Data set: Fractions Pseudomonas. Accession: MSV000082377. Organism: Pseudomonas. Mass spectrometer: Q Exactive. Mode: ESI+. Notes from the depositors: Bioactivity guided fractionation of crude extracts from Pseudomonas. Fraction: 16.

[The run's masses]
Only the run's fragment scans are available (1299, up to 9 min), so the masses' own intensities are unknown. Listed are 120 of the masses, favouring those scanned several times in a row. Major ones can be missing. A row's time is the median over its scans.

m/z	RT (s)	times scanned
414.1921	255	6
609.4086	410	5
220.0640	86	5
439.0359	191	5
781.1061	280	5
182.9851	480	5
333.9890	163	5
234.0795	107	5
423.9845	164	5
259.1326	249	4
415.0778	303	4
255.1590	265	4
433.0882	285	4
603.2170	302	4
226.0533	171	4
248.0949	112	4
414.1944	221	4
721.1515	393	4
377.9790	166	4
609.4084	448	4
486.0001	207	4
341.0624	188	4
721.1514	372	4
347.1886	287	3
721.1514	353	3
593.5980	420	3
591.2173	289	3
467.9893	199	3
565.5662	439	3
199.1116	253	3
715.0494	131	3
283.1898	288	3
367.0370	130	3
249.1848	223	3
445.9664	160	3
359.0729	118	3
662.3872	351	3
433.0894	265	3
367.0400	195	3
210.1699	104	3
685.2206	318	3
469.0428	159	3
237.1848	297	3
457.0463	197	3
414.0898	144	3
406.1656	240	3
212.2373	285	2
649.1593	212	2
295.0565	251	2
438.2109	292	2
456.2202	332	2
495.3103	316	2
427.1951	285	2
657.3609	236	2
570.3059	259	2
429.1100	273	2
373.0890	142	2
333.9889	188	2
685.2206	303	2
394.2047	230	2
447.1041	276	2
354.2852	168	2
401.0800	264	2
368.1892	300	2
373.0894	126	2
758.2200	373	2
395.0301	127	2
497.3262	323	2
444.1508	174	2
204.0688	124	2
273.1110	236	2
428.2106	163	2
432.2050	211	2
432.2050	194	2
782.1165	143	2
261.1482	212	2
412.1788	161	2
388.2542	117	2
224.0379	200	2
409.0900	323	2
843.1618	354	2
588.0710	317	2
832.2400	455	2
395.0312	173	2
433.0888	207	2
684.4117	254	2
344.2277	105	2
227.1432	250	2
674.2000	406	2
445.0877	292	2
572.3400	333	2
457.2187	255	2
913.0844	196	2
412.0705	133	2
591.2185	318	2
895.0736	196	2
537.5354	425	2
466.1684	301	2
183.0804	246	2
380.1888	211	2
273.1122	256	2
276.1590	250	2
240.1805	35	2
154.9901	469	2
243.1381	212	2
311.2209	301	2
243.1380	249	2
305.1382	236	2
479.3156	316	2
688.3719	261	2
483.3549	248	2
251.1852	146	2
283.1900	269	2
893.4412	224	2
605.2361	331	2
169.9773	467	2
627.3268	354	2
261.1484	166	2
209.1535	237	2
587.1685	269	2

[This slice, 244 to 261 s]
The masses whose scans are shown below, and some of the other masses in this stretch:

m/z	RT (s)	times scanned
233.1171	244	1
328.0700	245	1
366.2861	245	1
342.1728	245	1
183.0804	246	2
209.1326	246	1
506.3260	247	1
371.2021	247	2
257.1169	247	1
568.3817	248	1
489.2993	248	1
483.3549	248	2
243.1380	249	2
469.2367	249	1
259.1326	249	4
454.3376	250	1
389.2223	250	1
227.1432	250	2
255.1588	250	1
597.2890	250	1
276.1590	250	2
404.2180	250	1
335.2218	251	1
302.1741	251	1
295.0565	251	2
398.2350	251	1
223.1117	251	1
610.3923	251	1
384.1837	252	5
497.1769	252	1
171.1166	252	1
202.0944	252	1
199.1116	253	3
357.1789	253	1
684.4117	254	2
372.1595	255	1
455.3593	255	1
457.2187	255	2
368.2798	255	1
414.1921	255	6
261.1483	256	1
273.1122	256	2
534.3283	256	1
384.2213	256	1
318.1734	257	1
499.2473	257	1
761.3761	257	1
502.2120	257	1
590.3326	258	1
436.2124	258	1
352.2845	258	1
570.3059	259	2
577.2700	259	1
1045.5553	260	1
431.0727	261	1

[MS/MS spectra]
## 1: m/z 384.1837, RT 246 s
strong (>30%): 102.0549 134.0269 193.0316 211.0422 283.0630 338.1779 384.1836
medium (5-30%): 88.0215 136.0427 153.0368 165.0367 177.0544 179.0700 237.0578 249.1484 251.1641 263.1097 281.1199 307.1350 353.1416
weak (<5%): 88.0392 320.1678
Tentative composition C19H30NO5S+.
Fragment ions:
  m/z 384.1836 C19H30NO5S+ precursor
  m/z 353.1416 C18H25O5S+ loss of CH5N
  m/z 338.1779 C18H28NO3S+ loss of CH2O2
  m/z 320.1678 C18H26NO2S+ loss of CH2O2 + H2O
  m/z 307.1350 C17H23O3S+ loss of C2H7NO2
  m/z 283.0630 C13H15O5S+
  m/z 281.1199 C15H21O3S+
  m/z 263.1097 C15H19O2S+
  m/z 251.1641 C15H23O3+
  m/z 249.1484 C15H21O3+
  m/z 237.0578 C12H13O3S+
  m/z 211.0422 C10H11O3S+
  m/z 193.0316 C10H9O2S+
  m/z 179.0700 C10H11O3+
  m/z 177.0544 C10H9O3+
  m/z 165.0367 C9H9OS+
  m/z 153.0368 C8H9OS+
  m/z 136.0427 C4H10NO2S+
  m/z 134.0269 C4H8NO2S+
  m/z 102.0549 C4H8NO2+
  m/z 88.0392 C3H6NO2+
  m/z 88.0215 C3H6NS+

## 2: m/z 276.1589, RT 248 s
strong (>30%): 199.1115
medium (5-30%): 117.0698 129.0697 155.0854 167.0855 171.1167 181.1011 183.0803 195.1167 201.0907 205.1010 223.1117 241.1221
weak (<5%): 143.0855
Likely formula C16H18O3 ([M+NH4]+, ion C16H22NO3+).
Fragment ions:
  m/z 241.1221 C16H17O2+ loss of H2O + NH3
  m/z 223.1117 C16H15O+ loss of 2 H2O + NH3
  m/z 205.1010 C16H13+
  m/z 201.0907 C13H13O2+ loss of C3H9NO
  m/z 199.1115 C14H15O+ loss of C2H7NO2
  m/z 195.1167 C15H15+
  m/z 183.0803 C13H11O+
  m/z 181.1011 C14H13+
  m/z 171.1167 C13H15+
  m/z 167.0855 C13H11+
  m/z 155.0854 C12H11+
  m/z 143.0855 C11H11+
  m/z 129.0697 C10H9+
  m/z 117.0698 C9H9+

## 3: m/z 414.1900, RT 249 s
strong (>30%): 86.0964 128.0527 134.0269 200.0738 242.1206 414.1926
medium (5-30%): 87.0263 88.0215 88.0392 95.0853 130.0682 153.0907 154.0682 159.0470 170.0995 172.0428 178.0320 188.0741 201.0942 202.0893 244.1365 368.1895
Fragments with one fitting formula: 95.0853 C7H11+, 88.0392 C3H6NO2+, 86.0964 C5H12N+. No formula scored well. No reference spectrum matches.

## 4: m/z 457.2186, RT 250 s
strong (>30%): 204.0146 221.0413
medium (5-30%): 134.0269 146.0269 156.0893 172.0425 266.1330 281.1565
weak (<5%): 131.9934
Ranked ion formulas (unconfirmed): C22H37N2O4S2+ 0.15. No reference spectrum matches.

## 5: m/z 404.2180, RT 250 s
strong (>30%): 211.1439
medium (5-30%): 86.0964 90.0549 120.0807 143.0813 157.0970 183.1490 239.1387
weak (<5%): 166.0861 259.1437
Ion formula C21H30N3O5+; adduct and structure open.
Fragment ions:
  m/z 259.1437 C15H19N2O2+
  m/z 239.1387 C12H19N2O3+
  m/z 211.1439 C11H19N2O2+
  m/z 183.1490 C10H19N2O+
  m/z 166.0861 C9H12NO2+
  m/z 157.0970 C7H13N2O2+
  m/z 143.0813 C6H11N2O2+
  m/z 120.0807 C8H10N+
  m/z 90.0549 C3H8NO2+
  m/z 86.0964 C5H12N+

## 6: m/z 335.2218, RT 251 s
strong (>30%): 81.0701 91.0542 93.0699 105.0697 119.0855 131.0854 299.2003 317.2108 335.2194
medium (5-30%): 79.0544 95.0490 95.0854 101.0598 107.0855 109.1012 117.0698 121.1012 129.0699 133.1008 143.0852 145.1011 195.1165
Ion formula C20H31O4+; adduct and structure open.
Chance of each structure:
  PGI2, CCCCCC(O)C=CC1C(O)CC2OC(=CCCCC(=O)O)CC21 as [M+H-H2O]+ (0.16)
  CCC(O)C1CC2OC2C1C=CCC=CCC=CCCCC(=O)O as [M+H]+ (0.03)
  other (0.81)
Fragment ions:
  m/z 335.2194 C20H31O4+ precursor
  m/z 317.2108 C20H29O3+ loss of H2O
  m/z 299.2003 C20H27O2+ loss of 2 H2O
  m/z 145.1011 C11H13+
  m/z 143.0852 C11H11+
  m/z 133.1008 C10H13+
  m/z 131.0854 C10H11+
  m/z 129.0699 C10H9+
  m/z 121.1012 C9H13+
  m/z 119.0855 C9H11+
  m/z 117.0698 C9H9+
  m/z 109.1012 C8H13+
  m/z 107.0855 C8H11+
  m/z 105.0697 C8H9+
  m/z 101.0598 C5H9O2+
  m/z 95.0854 C7H11+
  m/z 95.0490 C6H7O+
  m/z 93.0699 C7H9+
  m/z 91.0542 C7H7+
  m/z 81.0701 C6H9+
  m/z 79.0544 C6H7+

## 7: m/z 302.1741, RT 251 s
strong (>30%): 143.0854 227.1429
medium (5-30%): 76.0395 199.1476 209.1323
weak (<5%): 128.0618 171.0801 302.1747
Tentative composition C18H24NO3+.
Fragment ions:
  m/z 302.1747 C18H24NO3+ precursor
  m/z 227.1429 C16H19O+ loss of C2H5NO2
  m/z 209.1323 C16H17+ loss of C2H7NO3
  m/z 199.1476 C15H19+
  m/z 171.0801 C12H11O+
  m/z 143.0854 C11H11+
  m/z 76.0395 C2H6NO2+

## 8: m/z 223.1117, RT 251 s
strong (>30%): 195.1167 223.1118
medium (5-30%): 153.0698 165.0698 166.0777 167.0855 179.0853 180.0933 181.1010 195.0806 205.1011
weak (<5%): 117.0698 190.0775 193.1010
Comes out with scan 2, and together they fit one molecule, C16H18O3, as [M+NH4]+ there and [M+H-2H2O]+ here. So this ion is probably C16H15O+.
Fragment ions:
  m/z 223.1118 C16H15O+ precursor
  m/z 205.1011 C16H13+ loss of H2O
  m/z 195.1167 C15H15+ loss of CO
  m/z 195.0806 C14H11O+ loss of C2H4
  m/z 193.1010 C15H13+ loss of CH2O
  m/z 181.1010 C14H13+ loss of C2H2O
  m/z 180.0933 C14H12+•
  m/z 179.0853 C14H11+ loss of C2H4O
  m/z 167.0855 C13H11+ loss of C3H4O
  m/z 165.0698 C13H9+ loss of C3H6O
  m/z 153.0698 C12H9+ loss of C4H6O
  m/z 117.0698 C9H9+

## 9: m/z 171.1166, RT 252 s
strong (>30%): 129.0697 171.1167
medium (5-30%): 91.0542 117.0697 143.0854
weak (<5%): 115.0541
Ion formula C13H15+; adduct and structure open.
Fragment ions:
  m/z 171.1167 C13H15+ precursor
  m/z 143.0854 C11H11+ loss of C2H4
  m/z 129.0697 C10H9+ loss of C3H6
  m/z 117.0697 C9H9+ loss of C4H6
  m/z 115.0541 C9H7+ loss of C4H8
  m/z 91.0542 C7H7+ loss of C6H8

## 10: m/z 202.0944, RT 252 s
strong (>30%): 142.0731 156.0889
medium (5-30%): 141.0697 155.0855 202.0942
Ion formula C13H13O2+; adduct and structure open. The selected precursor is its M+1 isotope peak.

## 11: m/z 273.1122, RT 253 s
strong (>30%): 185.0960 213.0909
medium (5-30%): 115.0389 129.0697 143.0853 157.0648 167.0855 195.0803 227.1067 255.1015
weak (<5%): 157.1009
Ion formula C16H17O4+; adduct and structure open.
Fragment ions:
  m/z 255.1015 C16H15O3+ loss of H2O
  m/z 227.1067 C15H15O2+ loss of CH2O2
  m/z 213.0909 C14H13O2+ loss of C2H4O2
  m/z 195.0803 C14H11O+ loss of C2H6O3
  m/z 185.0960 C13H13O+ loss of C3H4O3
  m/z 167.0855 C13H11+
  m/z 157.1009 C12H13+
  m/z 157.0648 C11H9O+
  m/z 143.0853 C11H11+
  m/z 129.0697 C10H9+
  m/z 115.0389 C5H7O3+

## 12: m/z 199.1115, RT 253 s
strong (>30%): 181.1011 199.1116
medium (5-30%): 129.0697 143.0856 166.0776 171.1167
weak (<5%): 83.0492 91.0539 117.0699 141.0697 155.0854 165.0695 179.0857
Ion formula C14H15O+; adduct and structure open.
Fragment ions:
  m/z 199.1116 C14H15O+ precursor
  m/z 181.1011 C14H13+ loss of H2O
  m/z 171.1167 C13H15+ loss of CO
  m/z 166.0776 C13H10+•
  m/z 165.0695 C13H9+
  m/z 155.0854 C12H11+ loss of C2H4O
  m/z 143.0856 C11H11+ loss of C3H4O
  m/z 141.0697 C11H9+ loss of C3H6O
  m/z 129.0697 C10H9+ loss of C4H6O
  m/z 117.0699 C9H9+ loss of C5H6O
  m/z 91.0539 C7H7+
  m/z 83.0492 C5H7O+

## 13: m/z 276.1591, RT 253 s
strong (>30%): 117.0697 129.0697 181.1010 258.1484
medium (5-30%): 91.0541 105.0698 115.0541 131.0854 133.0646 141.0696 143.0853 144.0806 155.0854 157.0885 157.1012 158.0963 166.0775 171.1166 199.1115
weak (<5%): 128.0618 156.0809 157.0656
Likely formula C16H21NO3 ([M+H]+, ion C16H22NO3+).
Fragment ions:
  m/z 258.1484 C16H20NO2+ loss of H2O
  m/z 199.1115 C14H15O+ loss of C2H7NO2
  m/z 181.1010 C14H13+
  m/z 171.1166 C13H15+
  m/z 166.0775 C13H10+•
  m/z 158.0963 C11H12N+
  m/z 157.1012 C12H13+
  m/z 157.0885 C11H11N+•
  m/z 157.0656 C11H9O+
  m/z 156.0809 C11H10N+
  m/z 155.0854 C12H11+
  m/z 144.0806 C10H10N+
  m/z 143.0853 C11H11+
  m/z 141.0696 C11H9+
  m/z 133.0646 C9H9O+
  m/z 131.0854 C10H11+
  m/z 129.0697 C10H9+
  m/z 117.0697 C9H9+
  m/z 115.0541 C9H7+
  m/z 105.0698 C8H9+
  m/z 91.0541 C7H7+

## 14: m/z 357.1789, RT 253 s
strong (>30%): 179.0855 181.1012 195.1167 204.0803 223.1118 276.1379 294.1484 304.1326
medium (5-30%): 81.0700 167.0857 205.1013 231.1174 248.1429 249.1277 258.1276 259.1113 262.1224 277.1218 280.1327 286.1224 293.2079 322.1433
Fragments with one fitting formula: 81.0700 C6H9+. No formula scored well. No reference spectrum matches.

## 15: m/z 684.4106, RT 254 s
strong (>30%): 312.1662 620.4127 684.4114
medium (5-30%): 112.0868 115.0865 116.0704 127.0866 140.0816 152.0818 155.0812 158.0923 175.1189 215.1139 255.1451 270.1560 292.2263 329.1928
Fragments with one fitting formula: 158.0923 C6H12N3O2+, 155.0812 C7H11N2O2+, 152.0818 C7H10N3O+, 140.0816 C6H10N3O+, 127.0866 C6H11N2O+, 116.0704 C5H10NO2+, 115.0865 C5H11N2O+, 112.0868 C5H10N3+. No formula scored well. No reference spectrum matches.

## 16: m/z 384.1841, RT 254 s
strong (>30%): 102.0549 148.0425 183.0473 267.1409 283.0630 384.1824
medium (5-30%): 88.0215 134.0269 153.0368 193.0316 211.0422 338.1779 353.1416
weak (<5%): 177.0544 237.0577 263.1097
Likely formula C19H29NO5S ([M+H]+, ion C19H30NO5S+).
Fragment ions:
  m/z 384.1824 C19H30NO5S+ precursor
  m/z 353.1416 C18H25O5S+ loss of CH5N
  m/z 338.1779 C18H28NO3S+ loss of CH2O2
  m/z 283.0630 C13H15O5S+
  m/z 267.1409 C15H23O2S+
  m/z 263.1097 C15H19O2S+
  m/z 237.0577 C12H13O3S+
  m/z 211.0422 C10H11O3S+
  m/z 193.0316 C10H9O2S+
  m/z 183.0473 C9H11O2S+
  m/z 177.0544 C10H9O3+
  m/z 153.0368 C8H9OS+
  m/z 148.0425 C5H10NO2S+
  m/z 134.0269 C4H8NO2S+
  m/z 102.0549 C4H8NO2+
  m/z 88.0215 C3H6NS+

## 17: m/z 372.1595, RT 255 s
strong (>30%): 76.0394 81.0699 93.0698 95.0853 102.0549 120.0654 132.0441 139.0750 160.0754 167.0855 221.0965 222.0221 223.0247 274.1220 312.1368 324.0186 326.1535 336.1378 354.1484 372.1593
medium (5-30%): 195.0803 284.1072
Tentative composition C24H22NO3+.
Fragment ions:
  m/z 372.1593 C24H22NO3+ precursor
  m/z 354.1484 C24H20NO2+ loss of H2O
  m/z 336.1378 C24H18NO+ loss of 2 H2O
  m/z 326.1535 C23H20NO+ loss of CH2O2
  m/z 284.1072 C20H14NO+ loss of C4H8O2
  m/z 274.1220 C19H16NO+ loss of C5H6O2
  m/z 221.0965 C16H13O+
  m/z 195.0803 C14H11O+
  m/z 167.0855 C13H11+
  m/z 160.0754 C10H10NO+
  m/z 139.0750 C8H11O2+
  m/z 132.0441 C8H6NO+
  m/z 120.0654 C4H10NO3+
  m/z 102.0549 C4H8NO2+
  m/z 95.0853 C7H11+
  m/z 93.0698 C7H9+
  m/z 81.0699 C6H9+
  m/z 76.0394 C2H6NO2+

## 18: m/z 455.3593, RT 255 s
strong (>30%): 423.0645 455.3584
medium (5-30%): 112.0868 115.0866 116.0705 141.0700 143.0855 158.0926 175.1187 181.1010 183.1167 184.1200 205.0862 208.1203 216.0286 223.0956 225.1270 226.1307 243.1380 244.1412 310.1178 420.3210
Losses from the precursor: H2O + NH3 to 420.3210. Fragments with one fitting formula: 158.0926 C6H12N3O2+, 143.0855 C11H11+, 141.0700 C11H9+, 116.0705 C5H10NO2+, 115.0866 C5H11N2O+, 112.0868 C5H10N3+. No formula scored well. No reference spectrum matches.

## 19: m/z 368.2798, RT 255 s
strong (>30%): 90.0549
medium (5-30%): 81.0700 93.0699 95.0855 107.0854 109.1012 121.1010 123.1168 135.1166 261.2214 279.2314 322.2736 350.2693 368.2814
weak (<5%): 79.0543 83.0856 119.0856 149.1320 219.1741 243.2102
Ion formula C21H38NO4+; adduct and structure open.
Fragment ions:
  m/z 368.2814 C21H38NO4+ precursor
  m/z 350.2693 C21H36NO3+ loss of H2O
  m/z 322.2736 C20H36NO2+ loss of CH2O2
  m/z 279.2314 C18H31O2+ loss of C3H7NO2
  m/z 261.2214 C18H29O+
  m/z 243.2102 C18H27+
  m/z 219.1741 C15H23O+
  m/z 149.1320 C11H17+
  m/z 135.1166 C10H15+
  m/z 123.1168 C9H15+
  m/z 121.1010 C9H13+
  m/z 119.0856 C9H11+
  m/z 109.1012 C8H13+
  m/z 107.0854 C8H11+
  m/z 95.0855 C7H11+
  m/z 93.0699 C7H9+
  m/z 90.0549 C3H8NO2+
  m/z 83.0856 C6H11+
  m/z 81.0700 C6H9+
  m/z 79.0543 C6H7+

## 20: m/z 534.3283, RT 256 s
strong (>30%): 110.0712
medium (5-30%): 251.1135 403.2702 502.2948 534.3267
Likely formula C27H43N5O6 ([M+H]+, ion C27H44N5O6+).
Fragment ions:
  m/z 534.3267 C27H44N5O6+ precursor
  m/z 403.2702 C22H35N4O3+
  m/z 251.1135 C11H15N4O3+
  m/z 110.0712 C5H8N3+

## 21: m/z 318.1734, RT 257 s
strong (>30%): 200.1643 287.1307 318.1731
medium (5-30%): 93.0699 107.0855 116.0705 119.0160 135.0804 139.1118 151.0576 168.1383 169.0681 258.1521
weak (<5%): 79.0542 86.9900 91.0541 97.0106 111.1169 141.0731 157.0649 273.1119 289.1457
Likely formula C15H27NO4S ([M+H]+, ion C15H28NO4S+). Likely class: Carboxylic acids and derivatives.
Fragment ions:
  m/z 318.1731 C15H28NO4S+ precursor
  m/z 289.1457 C14H25O4S+ loss of CH3N
  m/z 287.1307 C14H23O4S+ loss of CH5N
  m/z 258.1521 C13H24NO2S+ loss of C2H4O2
  m/z 200.1643 C11H22NO2+
  m/z 169.0681 C9H13OS+
  m/z 168.1383 C10H18NO+
  m/z 157.0649 C11H9O+
  m/z 151.0576 C9H11S+
  m/z 141.0731 C8H13S+
  m/z 139.1118 C9H15O+
  m/z 135.0804 C9H11O+
  m/z 119.0160 C4H7O2S+
  m/z 116.0705 C5H10NO2+
  m/z 111.1169 C8H15+
  m/z 107.0855 C8H11+
  m/z 97.0106 C5H5S+
  m/z 93.0699 C7H9+
  m/z 91.0541 C7H7+
  m/z 86.9900 C3H3OS+
  m/z 79.0542 C6H7+

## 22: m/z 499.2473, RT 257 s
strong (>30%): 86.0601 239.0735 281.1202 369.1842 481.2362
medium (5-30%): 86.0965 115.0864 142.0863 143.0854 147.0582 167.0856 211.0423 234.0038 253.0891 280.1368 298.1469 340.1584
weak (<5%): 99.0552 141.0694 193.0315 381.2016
Tentative composition C24H39N2O7S+.
Fragment ions:
  m/z 481.2362 C24H37N2O6S+ loss of H2O
  m/z 381.2016 C19H29N2O6+
  m/z 369.1842 C18H29N2O4S+
  m/z 340.1584 C17H26NO4S+
  m/z 298.1469 C15H24NO3S+
  m/z 281.1202 C15H21O3S+
  m/z 280.1368 C15H22NO2S+
  m/z 253.0891 C13H17O3S+
  m/z 239.0735 C12H15O3S+
  m/z 211.0423 C10H11O3S+
  m/z 193.0315 C10H9O2S+
  m/z 147.0582 C5H11N2OS+
  m/z 143.0854 C11H11+
  m/z 142.0863 C7H12NO2+
  m/z 141.0694 C11H9+
  m/z 115.0864 C5H11N2O+
  m/z 99.0552 C4H7N2O+
  m/z 86.0965 C5H12N+
  m/z 86.0601 C4H8NO+

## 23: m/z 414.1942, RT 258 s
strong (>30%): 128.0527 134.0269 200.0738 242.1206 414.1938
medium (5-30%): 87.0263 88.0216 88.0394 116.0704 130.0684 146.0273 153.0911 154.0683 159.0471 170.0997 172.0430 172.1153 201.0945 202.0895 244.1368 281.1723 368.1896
Likely formula C20H31NO6S ([M+H]+, ion C20H32NO6S+).
Fragment ions:
  m/z 414.1938 C20H32NO6S+ precursor
  m/z 368.1896 C19H30NO4S+ loss of CH2O2
  m/z 244.1368 C12H22NO2S+
  m/z 242.1206 C12H20NO2S+
  m/z 202.0895 C9H16NO2S+
  m/z 201.0945 C10H17O2S+
  m/z 200.0738 C9H14NO2S+
  m/z 172.1153 C9H18NS+
  m/z 172.0430 C7H10NO2S+
  m/z 170.0997 C9H16NS+
  m/z 159.0471 C7H11O2S+
  m/z 154.0683 C8H12NS+
  m/z 153.0911 C9H13O2+
  m/z 146.0273 C5H8NO2S+
  m/z 134.0269 C4H8NO2S+
  m/z 130.0684 C6H12NS+
  m/z 128.0527 C6H10NS+
  m/z 116.0704 C5H10NO2+
  m/z 88.0394 C3H6NO2+
  m/z 88.0216 C3H6NS+
  m/z 87.0263 C4H7S+

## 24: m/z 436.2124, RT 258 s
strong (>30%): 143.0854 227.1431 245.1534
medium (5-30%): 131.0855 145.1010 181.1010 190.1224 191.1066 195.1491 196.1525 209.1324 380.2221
Tentative composition C26H30NO5+.
Fragment ions:
  m/z 380.2221 C24H30NO3+ loss of C2O2
  m/z 245.1534 C16H21O2+
  m/z 227.1431 C16H19O+
  m/z 209.1324 C16H17+
  m/z 191.1066 C12H15O2+
  m/z 190.1224 C12H16NO+
  m/z 181.1010 C14H13+
  m/z 145.1010 C11H13+
  m/z 143.0854 C11H11+
  m/z 131.0855 C10H11+

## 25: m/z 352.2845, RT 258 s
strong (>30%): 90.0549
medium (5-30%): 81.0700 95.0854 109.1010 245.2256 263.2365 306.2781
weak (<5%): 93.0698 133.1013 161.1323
A weak lead: FA 18:2 amide of alanine, C21H37NO3, [M+H]+.
Fragment ions:
  m/z 306.2781 C20H36NO+ loss of CH2O2
  m/z 263.2365 C18H31O+ loss of C3H7NO2
  m/z 245.2256 C18H29+
  m/z 161.1323 C12H17+
  m/z 133.1013 C10H13+
  m/z 109.1010 C8H13+
  m/z 95.0854 C7H11+
  m/z 93.0698 C7H9+
  m/z 90.0549 C3H8NO2+
  m/z 81.0700 C6H9+

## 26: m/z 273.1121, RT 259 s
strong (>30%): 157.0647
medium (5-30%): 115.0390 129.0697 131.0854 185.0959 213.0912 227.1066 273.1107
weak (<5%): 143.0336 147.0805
Ion formula C16H17O4+; adduct and structure open.
Fragment ions:
  m/z 273.1107 C16H17O4+ precursor
  m/z 227.1066 C15H15O2+ loss of CH2O2
  m/z 213.0912 C14H13O2+ loss of C2H4O2
  m/z 185.0959 C13H13O+ loss of C3H4O3
  m/z 157.0647 C11H9O+
  m/z 147.0805 C10H11O+
  m/z 143.0336 C6H7O4+
  m/z 131.0854 C10H11+
  m/z 129.0697 C10H9+
  m/z 115.0390 C5H7O3+

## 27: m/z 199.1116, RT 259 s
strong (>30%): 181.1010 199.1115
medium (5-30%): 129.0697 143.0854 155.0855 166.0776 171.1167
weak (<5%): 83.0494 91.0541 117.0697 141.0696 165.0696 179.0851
Ion formula C14H15O+; adduct and structure open.
Fragment ions:
  m/z 199.1115 C14H15O+ precursor
  m/z 181.1010 C14H13+ loss of H2O
  m/z 171.1167 C13H15+ loss of CO
  m/z 166.0776 C13H10+•
  m/z 165.0696 C13H9+
  m/z 155.0855 C12H11+ loss of C2H4O
  m/z 143.0854 C11H11+ loss of C3H4O
  m/z 141.0696 C11H9+ loss of C3H6O
  m/z 129.0697 C10H9+ loss of C4H6O
  m/z 117.0697 C9H9+ loss of C5H6O
  m/z 91.0541 C7H7+
  m/z 83.0494 C5H7O+

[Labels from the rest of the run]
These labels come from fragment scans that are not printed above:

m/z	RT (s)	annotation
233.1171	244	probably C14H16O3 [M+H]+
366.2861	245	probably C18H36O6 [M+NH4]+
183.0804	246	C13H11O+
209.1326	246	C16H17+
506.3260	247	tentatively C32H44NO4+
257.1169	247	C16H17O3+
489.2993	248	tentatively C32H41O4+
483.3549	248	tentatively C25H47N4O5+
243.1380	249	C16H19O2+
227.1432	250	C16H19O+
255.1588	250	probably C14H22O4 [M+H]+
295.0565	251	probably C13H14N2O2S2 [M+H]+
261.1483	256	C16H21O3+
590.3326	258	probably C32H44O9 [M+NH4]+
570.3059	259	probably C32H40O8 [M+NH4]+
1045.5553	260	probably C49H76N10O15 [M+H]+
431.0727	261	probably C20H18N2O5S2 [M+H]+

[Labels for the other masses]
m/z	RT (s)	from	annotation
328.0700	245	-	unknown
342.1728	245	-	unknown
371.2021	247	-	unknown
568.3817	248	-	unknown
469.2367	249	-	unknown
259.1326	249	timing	probably [M+H]+ of the molecule that gives 276.1590 (C16H18O3)
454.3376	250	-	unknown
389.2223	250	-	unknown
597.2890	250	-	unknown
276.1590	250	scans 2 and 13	probably C16H18O3 [M+NH4]+
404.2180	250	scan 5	C21H30N3O5+
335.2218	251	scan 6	C20H31O4+
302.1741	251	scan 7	tentatively C18H24NO3+
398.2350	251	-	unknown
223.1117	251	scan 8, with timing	probably [M+H-2H2O]+ of the molecule that gives 276.1590 (C16H18O3)
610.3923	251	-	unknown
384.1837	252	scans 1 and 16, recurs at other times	probably C19H29NO5S [M+H]+ (perhaps background, or a peak's tail)
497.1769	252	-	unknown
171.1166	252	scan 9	C13H15+
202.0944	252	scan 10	perhaps an isotope peak of C13H13O2+
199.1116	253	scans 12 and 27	C14H15O+
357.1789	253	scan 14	unknown
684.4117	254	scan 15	unknown
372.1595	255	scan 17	tentatively C24H22NO3+
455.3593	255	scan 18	unknown
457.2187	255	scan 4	unknown
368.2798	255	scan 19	C21H38NO4+
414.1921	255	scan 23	probably C20H31NO6S [M+H]+
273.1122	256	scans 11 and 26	C16H17O4+
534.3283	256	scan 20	probably C27H43N5O6 [M+H]+
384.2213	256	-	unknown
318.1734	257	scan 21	probably C15H27NO4S [M+H]+
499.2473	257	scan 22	tentatively C24H39N2O7S+
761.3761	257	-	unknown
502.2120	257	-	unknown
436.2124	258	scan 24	tentatively C26H30NO5+
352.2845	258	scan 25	tentatively FA 18:2 amide of alanine, C21H37NO3 [M+H]+
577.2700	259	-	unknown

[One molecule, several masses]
- At 250 s, 3 masses probably come from one molecule, C16H18O3: 276.1590 [M+NH4]+, 259.1326 [M+H]+ and 223.1117 [M+H-2H2O]+.